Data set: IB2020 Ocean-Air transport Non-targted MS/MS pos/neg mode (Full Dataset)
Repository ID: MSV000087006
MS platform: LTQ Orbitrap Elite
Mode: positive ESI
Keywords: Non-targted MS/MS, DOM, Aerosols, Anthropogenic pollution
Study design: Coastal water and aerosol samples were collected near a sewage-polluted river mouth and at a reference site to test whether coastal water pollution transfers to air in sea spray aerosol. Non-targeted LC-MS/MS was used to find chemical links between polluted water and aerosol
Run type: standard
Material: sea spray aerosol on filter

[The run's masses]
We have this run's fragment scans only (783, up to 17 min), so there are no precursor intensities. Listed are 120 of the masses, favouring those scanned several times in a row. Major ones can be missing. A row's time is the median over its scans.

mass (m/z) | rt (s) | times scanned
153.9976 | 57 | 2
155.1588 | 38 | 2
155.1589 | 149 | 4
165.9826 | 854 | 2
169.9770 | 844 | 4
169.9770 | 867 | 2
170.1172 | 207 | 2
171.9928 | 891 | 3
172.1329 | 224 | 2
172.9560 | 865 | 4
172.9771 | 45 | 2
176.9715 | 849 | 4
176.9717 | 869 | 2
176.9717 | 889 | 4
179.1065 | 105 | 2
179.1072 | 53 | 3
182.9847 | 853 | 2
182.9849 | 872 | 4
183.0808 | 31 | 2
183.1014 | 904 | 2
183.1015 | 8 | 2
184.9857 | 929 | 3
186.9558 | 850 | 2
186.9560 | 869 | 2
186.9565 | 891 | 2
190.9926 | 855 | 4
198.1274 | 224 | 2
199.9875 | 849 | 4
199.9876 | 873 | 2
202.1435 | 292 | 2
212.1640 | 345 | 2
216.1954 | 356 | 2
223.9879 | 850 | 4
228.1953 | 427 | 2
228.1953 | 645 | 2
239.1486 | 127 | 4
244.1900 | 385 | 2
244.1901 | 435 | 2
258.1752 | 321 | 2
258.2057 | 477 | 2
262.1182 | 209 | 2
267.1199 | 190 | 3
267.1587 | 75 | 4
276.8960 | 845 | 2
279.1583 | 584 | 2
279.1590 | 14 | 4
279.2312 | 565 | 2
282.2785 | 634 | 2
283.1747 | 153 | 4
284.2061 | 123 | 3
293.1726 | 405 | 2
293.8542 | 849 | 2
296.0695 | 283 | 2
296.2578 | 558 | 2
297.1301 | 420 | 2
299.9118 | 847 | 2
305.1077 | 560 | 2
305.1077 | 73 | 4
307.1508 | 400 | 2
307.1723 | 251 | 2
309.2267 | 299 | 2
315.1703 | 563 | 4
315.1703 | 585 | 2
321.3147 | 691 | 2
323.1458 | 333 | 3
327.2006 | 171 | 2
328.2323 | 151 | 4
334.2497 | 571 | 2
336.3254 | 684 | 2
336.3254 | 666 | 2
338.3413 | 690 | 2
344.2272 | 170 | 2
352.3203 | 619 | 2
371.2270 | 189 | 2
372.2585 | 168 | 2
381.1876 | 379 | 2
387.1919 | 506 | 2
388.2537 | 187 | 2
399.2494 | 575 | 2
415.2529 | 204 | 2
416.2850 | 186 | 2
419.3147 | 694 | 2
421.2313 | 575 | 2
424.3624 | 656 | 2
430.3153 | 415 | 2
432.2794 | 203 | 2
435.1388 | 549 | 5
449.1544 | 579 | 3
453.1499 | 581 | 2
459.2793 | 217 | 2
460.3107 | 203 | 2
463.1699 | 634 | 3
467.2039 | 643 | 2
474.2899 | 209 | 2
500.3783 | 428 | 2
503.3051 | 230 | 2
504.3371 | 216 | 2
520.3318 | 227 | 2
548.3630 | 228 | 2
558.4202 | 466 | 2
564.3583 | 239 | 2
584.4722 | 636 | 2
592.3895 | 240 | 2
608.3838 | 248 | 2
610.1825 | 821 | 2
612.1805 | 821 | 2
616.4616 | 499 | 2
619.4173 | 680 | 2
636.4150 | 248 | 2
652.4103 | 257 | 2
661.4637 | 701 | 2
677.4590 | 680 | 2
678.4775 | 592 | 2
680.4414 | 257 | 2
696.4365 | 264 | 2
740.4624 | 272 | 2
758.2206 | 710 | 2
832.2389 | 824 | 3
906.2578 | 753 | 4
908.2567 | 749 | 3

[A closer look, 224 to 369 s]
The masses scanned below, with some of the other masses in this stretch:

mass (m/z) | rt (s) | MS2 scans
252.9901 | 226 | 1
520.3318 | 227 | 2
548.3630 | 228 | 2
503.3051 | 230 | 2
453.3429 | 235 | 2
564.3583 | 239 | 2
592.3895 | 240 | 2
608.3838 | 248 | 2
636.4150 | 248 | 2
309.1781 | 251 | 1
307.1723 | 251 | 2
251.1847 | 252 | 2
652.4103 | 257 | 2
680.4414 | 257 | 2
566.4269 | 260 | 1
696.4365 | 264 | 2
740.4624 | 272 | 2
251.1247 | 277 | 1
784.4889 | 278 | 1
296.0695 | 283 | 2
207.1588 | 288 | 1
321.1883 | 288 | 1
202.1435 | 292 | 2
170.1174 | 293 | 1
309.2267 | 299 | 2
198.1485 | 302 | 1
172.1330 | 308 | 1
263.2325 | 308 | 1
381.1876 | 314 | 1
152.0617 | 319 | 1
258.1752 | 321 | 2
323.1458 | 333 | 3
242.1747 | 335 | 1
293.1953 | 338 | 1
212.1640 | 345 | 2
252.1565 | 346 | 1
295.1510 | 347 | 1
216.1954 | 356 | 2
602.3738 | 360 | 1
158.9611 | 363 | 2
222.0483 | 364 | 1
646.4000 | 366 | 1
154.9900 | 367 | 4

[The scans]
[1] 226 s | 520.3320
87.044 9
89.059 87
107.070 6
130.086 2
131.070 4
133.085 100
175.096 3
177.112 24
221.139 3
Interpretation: Putatively undecaethylene glycol (C22H46O12, [M+NH4]+): OCCOCCOCCOCCOCCOCCOCCOCCOCCOCCOCCO Stereochemistry is not determined.
Peak formulas, by exact mass: m/z 177.112 C8H17O4+ (*CCOCCOCCOCCO); m/z 175.096 C8H15O4+; m/z 133.085 C6H13O3+ (*CCOCCOCCO); m/z 131.070 C6H11O3+; m/z 89.059 C4H9O2+ (*CCOCCO); m/z 87.044 C4H7O2+

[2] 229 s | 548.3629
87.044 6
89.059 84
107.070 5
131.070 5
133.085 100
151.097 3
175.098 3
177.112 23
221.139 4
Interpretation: C24H54NO12+; most likely C24H50O12 as [M+NH4]+. No structure assigned. Confidence 0.95. Class: Organooxygen compounds.
Possible structures for C24H50O12 [M+NH4]+ (probability): CCOCCOCCOCCOCCOCCOCCOCCOCCOCCOCCOCCO (in silico): 0.13; something else: 0.87
Peak formulas, by exact mass: m/z 177.112 C8H17O4+; m/z 133.085 C6H13O3+; m/z 131.070 C6H11O3+; m/z 107.070 C4H11O3+; m/z 89.059 C4H9O2+; m/z 87.044 C4H7O2+

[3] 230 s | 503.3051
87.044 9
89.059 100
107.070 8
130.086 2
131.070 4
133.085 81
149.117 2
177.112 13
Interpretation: Appears at about the same time as scan 1, and together they fit one molecule, C22H46O12, as [M+NH4]+ there and [M+H]+ here. C22H46O12, seen as [M+H]+. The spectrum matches undecaethylene glycol, OCCOCCOCCOCCOCCOCCOCCOCCOCCOCCOCCO (MSI level 2).
Peak formulas, by exact mass: m/z 177.112 C8H17O4+ (*CCOCCOCCOCCO); m/z 133.085 C6H13O3+ (*CCOCCOCCO); m/z 131.070 C6H11O3+; m/z 107.070 C4H11O3+ (*OCCOCCO); m/z 89.059 C4H9O2+ (*CCOCCO); m/z 87.044 C4H7O2+

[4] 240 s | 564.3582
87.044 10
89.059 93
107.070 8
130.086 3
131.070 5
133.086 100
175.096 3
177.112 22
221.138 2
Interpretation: Level 3: C24H50O13 | [M+NH4]+ | dodecaethylene glycol or isomer | C(O)COCCOCCOCCOCCOCCOCCOCCOCCOCCOCCOCCO.
Peak formulas, by exact mass: m/z 221.138 C10H21O5+; m/z 177.112 C8H17O4+; m/z 175.096 C8H15O4+; m/z 133.086 C6H13O3+; m/z 131.070 C6H11O3+; m/z 89.059 C4H9O2+; m/z 87.044 C4H7O2+

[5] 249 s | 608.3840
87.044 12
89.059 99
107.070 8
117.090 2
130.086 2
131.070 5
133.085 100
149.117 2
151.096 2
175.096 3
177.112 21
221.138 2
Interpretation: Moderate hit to HO-PEG13-OH, C(COCCOCCOCCOCCOCCOCCOCCOCCOCCOCCO)OCCOCCO; C26H54O14 as [M+NH4]+. The formula is firmer than the structure.
Peak formulas, by exact mass: m/z 221.138 C10H21O5+; m/z 177.112 C8H17O4+; m/z 133.085 C6H13O3+; m/z 117.090 C6H13O2+; m/z 89.059 C4H9O2+; m/z 87.044 C4H7O2+

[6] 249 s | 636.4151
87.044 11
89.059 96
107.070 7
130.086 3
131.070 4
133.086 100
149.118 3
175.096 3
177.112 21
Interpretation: C28H62NO14+; most likely C28H58O14 as [M+NH4]+. No structure assigned. Confidence 0.93.
Possible structures for C28H58O14 [M+NH4]+ (probability): CCOCCOCCOCCOCCOCCOCCOCCOCCOCCOCCOCCOCCOCCO: 0.19; OCCOCCOCCOCCOCCOCCOCCCCOCCOCCOCCOCCOCCOCCO (in silico): 0.13; something else: 0.68
Peak formulas, by exact mass: m/z 177.112 C8H17O4+; m/z 133.086 C6H13O3+; m/z 131.070 C6H11O3+; m/z 107.070 C4H11O3+; m/z 89.059 C4H9O2+; m/z 87.044 C4H7O2+

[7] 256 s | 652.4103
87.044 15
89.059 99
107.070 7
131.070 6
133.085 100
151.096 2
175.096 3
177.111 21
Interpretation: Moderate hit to HO-PEG14-OH, OCCOCCOCCOCCOCCOCCOCCOCCOCCOCCOCCOCCOCCOCCO; C28H58O15 as [M+NH4]+. The formula is firmer than the structure.
Peak formulas, by exact mass: m/z 177.111 C8H17O4+; m/z 175.096 C8H15O4+; m/z 133.085 C6H13O3+; m/z 131.070 C6H11O3+; m/z 89.059 C4H9O2+; m/z 87.044 C4H7O2+

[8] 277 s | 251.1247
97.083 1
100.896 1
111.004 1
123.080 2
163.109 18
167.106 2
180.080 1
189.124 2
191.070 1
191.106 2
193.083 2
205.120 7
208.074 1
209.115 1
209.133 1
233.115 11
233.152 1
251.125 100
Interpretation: C12H20NaO4+; most likely C12H20O4 as [M+Na]+. No structure assigned. Confidence 0.97.
Peak formulas, by exact mass: m/z 251.125 C12H20NaO4+ (precursor); m/z 233.115 C12H18NaO3+; m/z 209.115 C10H18NaO3+; m/z 205.120 C11H18NaO2+; m/z 193.083 C9H14NaO3+; m/z 191.106 C12H15O2+; m/z 189.124 C11H18NaO+; m/z 167.106 C10H15O2+; m/z 163.109 C9H16NaO+; m/z 123.080 C8H11O+; m/z 111.004 C3H4NaO3+

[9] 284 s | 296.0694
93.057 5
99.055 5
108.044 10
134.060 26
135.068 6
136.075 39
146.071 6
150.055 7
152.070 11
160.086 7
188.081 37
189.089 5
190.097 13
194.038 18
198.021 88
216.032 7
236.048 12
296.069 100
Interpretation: Level 2: Acetyl-sulfamethoxazole | C12H13N3O4S | [M+H]+ | CC(=O)Nc1ccc(S(=O)(=O)Nc2cc(C)on2)cc1.
Peak formulas, by exact mass: m/z 296.069 C12H14N3O4S+ (precursor); m/z 236.048 C10H10N3O2S+; m/z 198.021 C8H8NO3S+ (*S(=O)(=O)c1ccc(NC(C)=O)cc1); m/z 194.038 C8H8N3OS+; m/z 190.097 C10H12N3O+; m/z 188.081 C10H10N3O+; m/z 160.086 C9H10N3+; m/z 150.055 C8H8NO2+; m/z 146.071 C8H8N3+; m/z 136.075 C8H10NO+ (*c1ccc(NC(C)=O)cc1); m/z 134.060 C8H8NO+ (*c1ccc(NC(C)=O)cc1); m/z 108.044 C6H6NO+; m/z 99.055 C4H7N2O+ (*Nc1cc(C)on1)

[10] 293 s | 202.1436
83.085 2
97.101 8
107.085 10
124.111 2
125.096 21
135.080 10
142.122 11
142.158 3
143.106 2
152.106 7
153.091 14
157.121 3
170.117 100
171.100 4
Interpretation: C10H20NO3+; most likely C10H19NO3 as [M+H]+. No structure assigned. Confidence 0.98.
Possible structures for C10H19NO3 [M+H]+ (probability): methyl 9-amino-9-oxononanoate, COC(=O)CCCCCCCC(N)=O: 0.42; 10-amino-10-oxodecanoic acid, NC(=O)CCCCCCCCC(=O)O: 0.03; 8-amino-3,6-dimethyl-8-oxooctanoic acid, CC(CCC(C)CC(=O)O)CC(N)=O: 0.03; something else: 0.52
Peak formulas, by exact mass: m/z 170.117 C9H16NO2+; m/z 153.091 C9H13O2+; m/z 152.106 C9H14NO+; m/z 142.122 C8H16NO+; m/z 135.080 C9H11O+; m/z 125.096 C8H13O+; m/z 107.085 C8H11+; m/z 97.101 C7H13+

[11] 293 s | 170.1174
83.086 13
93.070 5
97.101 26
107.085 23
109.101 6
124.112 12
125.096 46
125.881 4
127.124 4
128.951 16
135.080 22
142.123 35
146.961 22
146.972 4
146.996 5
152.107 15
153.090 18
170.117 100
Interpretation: The ion is C9H16NO2+. Possibly formed in the source. Confidence 1.00.
Peak formulas, by exact mass: m/z 170.117 C9H16NO2+ (precursor); m/z 153.090 C9H13O2+; m/z 152.107 C9H14NO+; m/z 142.123 C8H16NO+; m/z 135.080 C9H11O+; m/z 125.096 C8H13O+; m/z 124.112 C8H14N+; m/z 109.101 C8H13+; m/z 107.085 C8H11+; m/z 97.101 C7H13+; m/z 93.070 C7H9+; m/z 83.086 C6H11+

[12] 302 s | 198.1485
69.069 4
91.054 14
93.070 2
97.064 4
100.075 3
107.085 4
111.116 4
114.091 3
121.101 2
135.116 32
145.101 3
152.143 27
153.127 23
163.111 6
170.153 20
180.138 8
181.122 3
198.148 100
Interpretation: The ion is C11H20NO2+. Confidence 1.00.
Peak formulas, by exact mass: m/z 198.148 C11H20NO2+ (precursor); m/z 181.122 C11H17O2+; m/z 180.138 C11H18NO+; m/z 170.153 C10H20NO+; m/z 163.111 C11H15O+; m/z 153.127 C10H17O+; m/z 152.143 C10H18N+; m/z 145.101 C11H13+; m/z 135.116 C10H15+; m/z 121.101 C9H13+; m/z 114.091 C6H12NO+; m/z 111.116 C8H15+; m/z 107.085 C8H11+; m/z 100.075 C5H10NO+; m/z 97.064 C6H9O+; m/z 93.070 C7H9+; m/z 91.054 C7H7+; m/z 69.069 C5H9+

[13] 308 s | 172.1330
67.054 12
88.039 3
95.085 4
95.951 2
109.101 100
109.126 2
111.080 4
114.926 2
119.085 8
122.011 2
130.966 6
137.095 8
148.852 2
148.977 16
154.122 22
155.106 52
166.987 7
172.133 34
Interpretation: The ion is C9H18NO2+. Confidence 1.00. Class: Lactones.
Peak formulas, by exact mass: m/z 172.133 C9H18NO2+ (precursor); m/z 155.106 C9H15O2+; m/z 154.122 C9H16NO+; m/z 137.095 C9H13O+; m/z 119.085 C9H11+; m/z 111.080 C7H11O+; m/z 109.101 C8H13+; m/z 95.085 C7H11+; m/z 67.054 C5H7+

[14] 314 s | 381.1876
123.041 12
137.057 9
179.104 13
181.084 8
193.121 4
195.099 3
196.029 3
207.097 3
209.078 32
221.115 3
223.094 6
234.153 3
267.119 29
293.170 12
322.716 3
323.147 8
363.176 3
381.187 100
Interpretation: C18H30NaO7+; most likely C18H30O7 as [M+Na]+. No structure assigned. Confidence 0.92.
Peak formulas, by exact mass: m/z 381.187 C18H30NaO7+ (precursor); m/z 363.176 C18H28NaO6+; m/z 267.119 C12H20NaO5+; m/z 221.115 C11H18NaO3+; m/z 209.078 C9H14NaO4+; m/z 195.099 C9H16NaO3+; m/z 193.121 C12H17O2+; m/z 181.084 C8H14NaO3+; m/z 179.104 C9H16NaO2+; m/z 137.057 C6H10NaO2+; m/z 123.041 C5H8NaO2+

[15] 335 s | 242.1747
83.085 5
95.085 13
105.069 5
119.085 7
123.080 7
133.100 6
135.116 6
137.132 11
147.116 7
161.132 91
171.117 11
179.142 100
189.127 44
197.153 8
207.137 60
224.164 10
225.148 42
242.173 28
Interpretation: The ion is C13H24NO3+. Confidence 0.99.
Peak formulas, by exact mass: m/z 242.173 C13H24NO3+ (precursor); m/z 225.148 C13H21O3+; m/z 224.164 C13H22NO2+; m/z 207.137 C13H19O2+; m/z 197.153 C12H21O2+; m/z 189.127 C13H17O+; m/z 179.142 C12H19O+; m/z 171.117 C13H15+; m/z 161.132 C12H17+; m/z 147.116 C11H15+; m/z 137.132 C10H17+; m/z 135.116 C10H15+; m/z 133.100 C10H13+; m/z 123.080 C8H11O+; m/z 119.085 C9H11+; m/z 105.069 C8H9+; m/z 95.085 C7H11+; m/z 83.085 C6H11+

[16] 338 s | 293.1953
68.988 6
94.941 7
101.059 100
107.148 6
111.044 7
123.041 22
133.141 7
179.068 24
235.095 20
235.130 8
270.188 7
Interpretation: Tentative composition C14H29O6+. Confidence 0.78.
Peak formulas, by exact mass: m/z 111.044 C6H7O2+; m/z 101.059 C5H9O2+

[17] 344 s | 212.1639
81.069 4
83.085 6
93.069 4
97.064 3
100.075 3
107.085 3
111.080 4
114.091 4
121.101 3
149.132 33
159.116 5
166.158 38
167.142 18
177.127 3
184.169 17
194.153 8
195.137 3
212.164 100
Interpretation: The ion is C12H22NO2+. Confidence 1.00.
Peak formulas, by exact mass: m/z 212.164 C12H22NO2+ (precursor); m/z 195.137 C12H19O2+; m/z 194.153 C12H20NO+; m/z 184.169 C11H22NO+; m/z 177.127 C12H17O+; m/z 167.142 C11H19O+; m/z 166.158 C11H20N+; m/z 159.116 C12H15+; m/z 149.132 C11H17+; m/z 121.101 C9H13+; m/z 114.091 C6H12NO+; m/z 111.080 C7H11O+; m/z 107.085 C8H11+; m/z 100.075 C5H10NO+; m/z 97.064 C6H9O+; m/z 93.069 C7H9+; m/z 83.085 C6H11+; m/z 81.069 C6H9+

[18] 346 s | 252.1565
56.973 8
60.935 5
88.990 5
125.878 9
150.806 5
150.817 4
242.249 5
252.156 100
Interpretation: Tentative composition C12H23NNaO3+. Another ion of the same compound would help confirm this.

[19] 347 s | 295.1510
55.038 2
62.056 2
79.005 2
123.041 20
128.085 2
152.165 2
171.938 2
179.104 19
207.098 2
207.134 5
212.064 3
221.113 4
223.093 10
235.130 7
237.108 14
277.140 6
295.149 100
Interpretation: Tentative composition C14H24NaO5+. Confidence 0.68.
Peak formulas, by exact mass: m/z 295.149 C14H24NaO5+ (precursor); m/z 277.140 C14H22NaO4+; m/z 237.108 C11H18NaO4+; m/z 235.130 C12H20NaO3+; m/z 223.093 C10H16NaO4+; m/z 207.134 C11H20NaO2+; m/z 207.098 C10H16NaO3+; m/z 179.104 C9H16NaO2+; m/z 123.041 C5H8NaO2+

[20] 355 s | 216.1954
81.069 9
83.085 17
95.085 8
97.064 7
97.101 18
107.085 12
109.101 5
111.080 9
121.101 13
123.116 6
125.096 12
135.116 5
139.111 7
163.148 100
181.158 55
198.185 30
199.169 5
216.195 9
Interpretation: The ion is C12H26NO2+. Confidence 1.00.
Peak formulas, by exact mass: m/z 216.195 C12H26NO2+ (precursor); m/z 199.169 C12H23O2+; m/z 198.185 C12H24NO+; m/z 181.158 C12H21O+; m/z 163.148 C12H19+; m/z 139.111 C9H15O+; m/z 135.116 C10H15+; m/z 123.116 C9H15+; m/z 121.101 C9H13+; m/z 111.080 C7H11O+; m/z 109.101 C8H13+; m/z 107.085 C8H11+; m/z 97.101 C7H13+; m/z 97.064 C6H9O+; m/z 95.085 C7H11+; m/z 83.085 C6H11+; m/z 81.069 C6H9+

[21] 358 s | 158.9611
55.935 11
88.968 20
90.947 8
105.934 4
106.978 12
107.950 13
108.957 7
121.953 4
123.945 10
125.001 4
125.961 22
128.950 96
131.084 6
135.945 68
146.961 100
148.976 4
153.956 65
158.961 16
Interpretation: Reads as inorganic or metal-containing ion. Confidence 0.80.

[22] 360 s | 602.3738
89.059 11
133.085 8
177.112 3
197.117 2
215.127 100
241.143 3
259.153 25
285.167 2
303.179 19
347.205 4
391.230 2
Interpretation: C27H56NO13+; most likely C27H52O13 as [M+NH4]+. No structure assigned. Confidence 0.97.
Possible structures for C27H52O13 [M+NH4]+ (probability): O=C(O)CCCCCCCC(=O)OCCOCCOCCOCCOCCOCCOCCOCCOCCO (in silico): 0.15; O=C(CCCCCCCC(=O)OCCOCCOCCOCCOCCO)OCCOCCOCCOCCO (in silico): 0.07; something else: 0.78
Peak formulas, by exact mass: m/z 303.179 C15H27O6+; m/z 259.153 C13H23O5+; m/z 215.127 C11H19O4+; m/z 133.085 C6H13O3+; m/z 89.059 C4H9O2+

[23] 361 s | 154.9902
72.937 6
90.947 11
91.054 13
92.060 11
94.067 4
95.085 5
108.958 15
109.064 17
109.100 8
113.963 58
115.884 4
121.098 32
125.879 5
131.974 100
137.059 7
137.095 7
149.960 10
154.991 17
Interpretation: Probably not a sample metabolite as such: iron adduct ion, FeC4H7N2O+. Confidence 0.95.

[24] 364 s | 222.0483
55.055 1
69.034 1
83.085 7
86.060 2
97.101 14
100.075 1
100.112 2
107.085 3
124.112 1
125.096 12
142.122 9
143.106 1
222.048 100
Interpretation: Tentatively 8-bromooctanamide, NC(=O)CCCCCCCBr (C8H16BrNO, [M+H]+). Confidence 0.50. Class: Fatty Acyls.
Possible structures for C8H16BrNO [M+H]+ (probability): 8-bromooctanamide, NC(=O)CCCCCCCBr: 0.50; something else: 0.50
Peak formulas, by exact mass: m/z 222.048 C8H17BrNO+ (precursor); m/z 142.122 C8H16NO+; m/z 124.112 C8H14N+; m/z 107.085 C8H11+; m/z 100.112 C6H14N+; m/z 100.075 C5H10NO+; m/z 97.101 C7H13+; m/z 86.060 C4H8NO+; m/z 83.085 C6H11+; m/z 55.055 C4H7+

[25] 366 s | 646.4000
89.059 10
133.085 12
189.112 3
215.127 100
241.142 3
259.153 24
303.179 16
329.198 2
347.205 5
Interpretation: C29H60NO14+; most likely C29H56O14 as [M+NH4]+. No structure assigned. Confidence 0.97.
Possible structures for C29H56O14 [M+NH4]+ (probability): O=C(O)CCCCCCCC(=O)OCCOCCOCCOCCOCCOCCOCCOCCOCCOCCO (in silico): 0.16; something else: 0.84
Peak formulas, by exact mass: m/z 347.205 C17H31O7+; m/z 303.179 C15H27O6+; m/z 259.153 C13H23O5+; m/z 215.127 C11H19O4+; m/z 133.085 C6H13O3+; m/z 89.059 C4H9O2+

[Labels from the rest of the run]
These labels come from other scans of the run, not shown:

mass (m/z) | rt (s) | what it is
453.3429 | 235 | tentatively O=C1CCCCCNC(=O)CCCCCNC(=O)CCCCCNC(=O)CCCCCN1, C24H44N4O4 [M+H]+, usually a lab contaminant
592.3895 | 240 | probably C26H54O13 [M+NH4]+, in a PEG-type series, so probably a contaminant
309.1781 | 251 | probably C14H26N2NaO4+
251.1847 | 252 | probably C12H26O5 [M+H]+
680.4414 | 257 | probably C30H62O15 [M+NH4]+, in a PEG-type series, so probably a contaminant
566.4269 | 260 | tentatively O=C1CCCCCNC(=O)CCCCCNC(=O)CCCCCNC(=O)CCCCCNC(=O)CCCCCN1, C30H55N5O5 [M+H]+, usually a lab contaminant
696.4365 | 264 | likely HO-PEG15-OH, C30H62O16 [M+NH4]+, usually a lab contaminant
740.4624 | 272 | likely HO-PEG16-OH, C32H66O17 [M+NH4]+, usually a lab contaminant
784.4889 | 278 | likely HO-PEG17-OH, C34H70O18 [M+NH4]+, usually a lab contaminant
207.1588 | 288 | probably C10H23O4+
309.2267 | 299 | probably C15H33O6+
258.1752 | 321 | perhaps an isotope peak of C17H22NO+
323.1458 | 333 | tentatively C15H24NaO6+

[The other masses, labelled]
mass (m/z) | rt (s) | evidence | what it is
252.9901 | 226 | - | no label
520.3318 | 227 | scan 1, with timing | probably [M+NH4]+ of the molecule that gives 503.3051 (putatively undecaethylene glycol), usually a lab contaminant
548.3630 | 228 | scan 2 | probably C24H50O12 [M+NH4]+, in a PEG-type series, so probably a contaminant
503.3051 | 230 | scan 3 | putatively undecaethylene glycol, C22H46O12 [M+H]+, usually a lab contaminant
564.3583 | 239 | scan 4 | tentatively dodecaethylene glycol or an isomer, C24H50O13 [M+NH4]+, usually a lab contaminant
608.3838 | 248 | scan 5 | tentatively HO-PEG13-OH or an isomer, C26H54O14 [M+NH4]+, usually a lab contaminant
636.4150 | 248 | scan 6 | probably C28H58O14 [M+NH4]+, in a PEG-type series, so probably a contaminant
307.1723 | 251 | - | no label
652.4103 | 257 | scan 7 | tentatively HO-PEG14-OH or an isomer, C28H58O15 [M+NH4]+, usually a lab contaminant
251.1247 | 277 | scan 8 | probably C12H20O4 [M+Na]+
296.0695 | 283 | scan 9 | putatively Acetyl-sulfamethoxazole, C12H13N3O4S [M+H]+
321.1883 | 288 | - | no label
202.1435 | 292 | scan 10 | probably C10H19NO3 [M+H]+
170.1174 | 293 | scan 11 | C9H16NO2+
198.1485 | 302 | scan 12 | C11H20NO2+
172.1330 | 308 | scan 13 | C9H18NO2+
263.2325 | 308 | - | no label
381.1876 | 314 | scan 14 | probably C18H30O7 [M+Na]+
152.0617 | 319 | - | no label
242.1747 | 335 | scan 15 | C13H24NO3+
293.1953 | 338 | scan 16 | tentatively C14H29O6+
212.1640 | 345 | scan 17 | C12H22NO2+
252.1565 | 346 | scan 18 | tentatively C12H23NNaO3+
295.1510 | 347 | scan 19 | tentatively C14H24NaO5+
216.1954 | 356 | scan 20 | C12H26NO2+
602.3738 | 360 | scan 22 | probably C27H52O13 [M+NH4]+
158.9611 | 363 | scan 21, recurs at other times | probably an inorganic or metal-containing ion (perhaps background, or a peak's tail)
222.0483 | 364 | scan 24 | tentatively 8-bromooctanamide, C8H16BrNO [M+H]+
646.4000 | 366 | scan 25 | probably C29H56O14 [M+NH4]+
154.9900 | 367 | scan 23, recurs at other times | probably an iron adduct ion (perhaps background, or a peak's tail)

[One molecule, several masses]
- At 230 s, 2 masses probably come from one molecule, putatively undecaethylene glycol (C22H46O12), usually a lab contaminant: 503.3051 [M+H]+ and 520.3318 [M+NH4]+.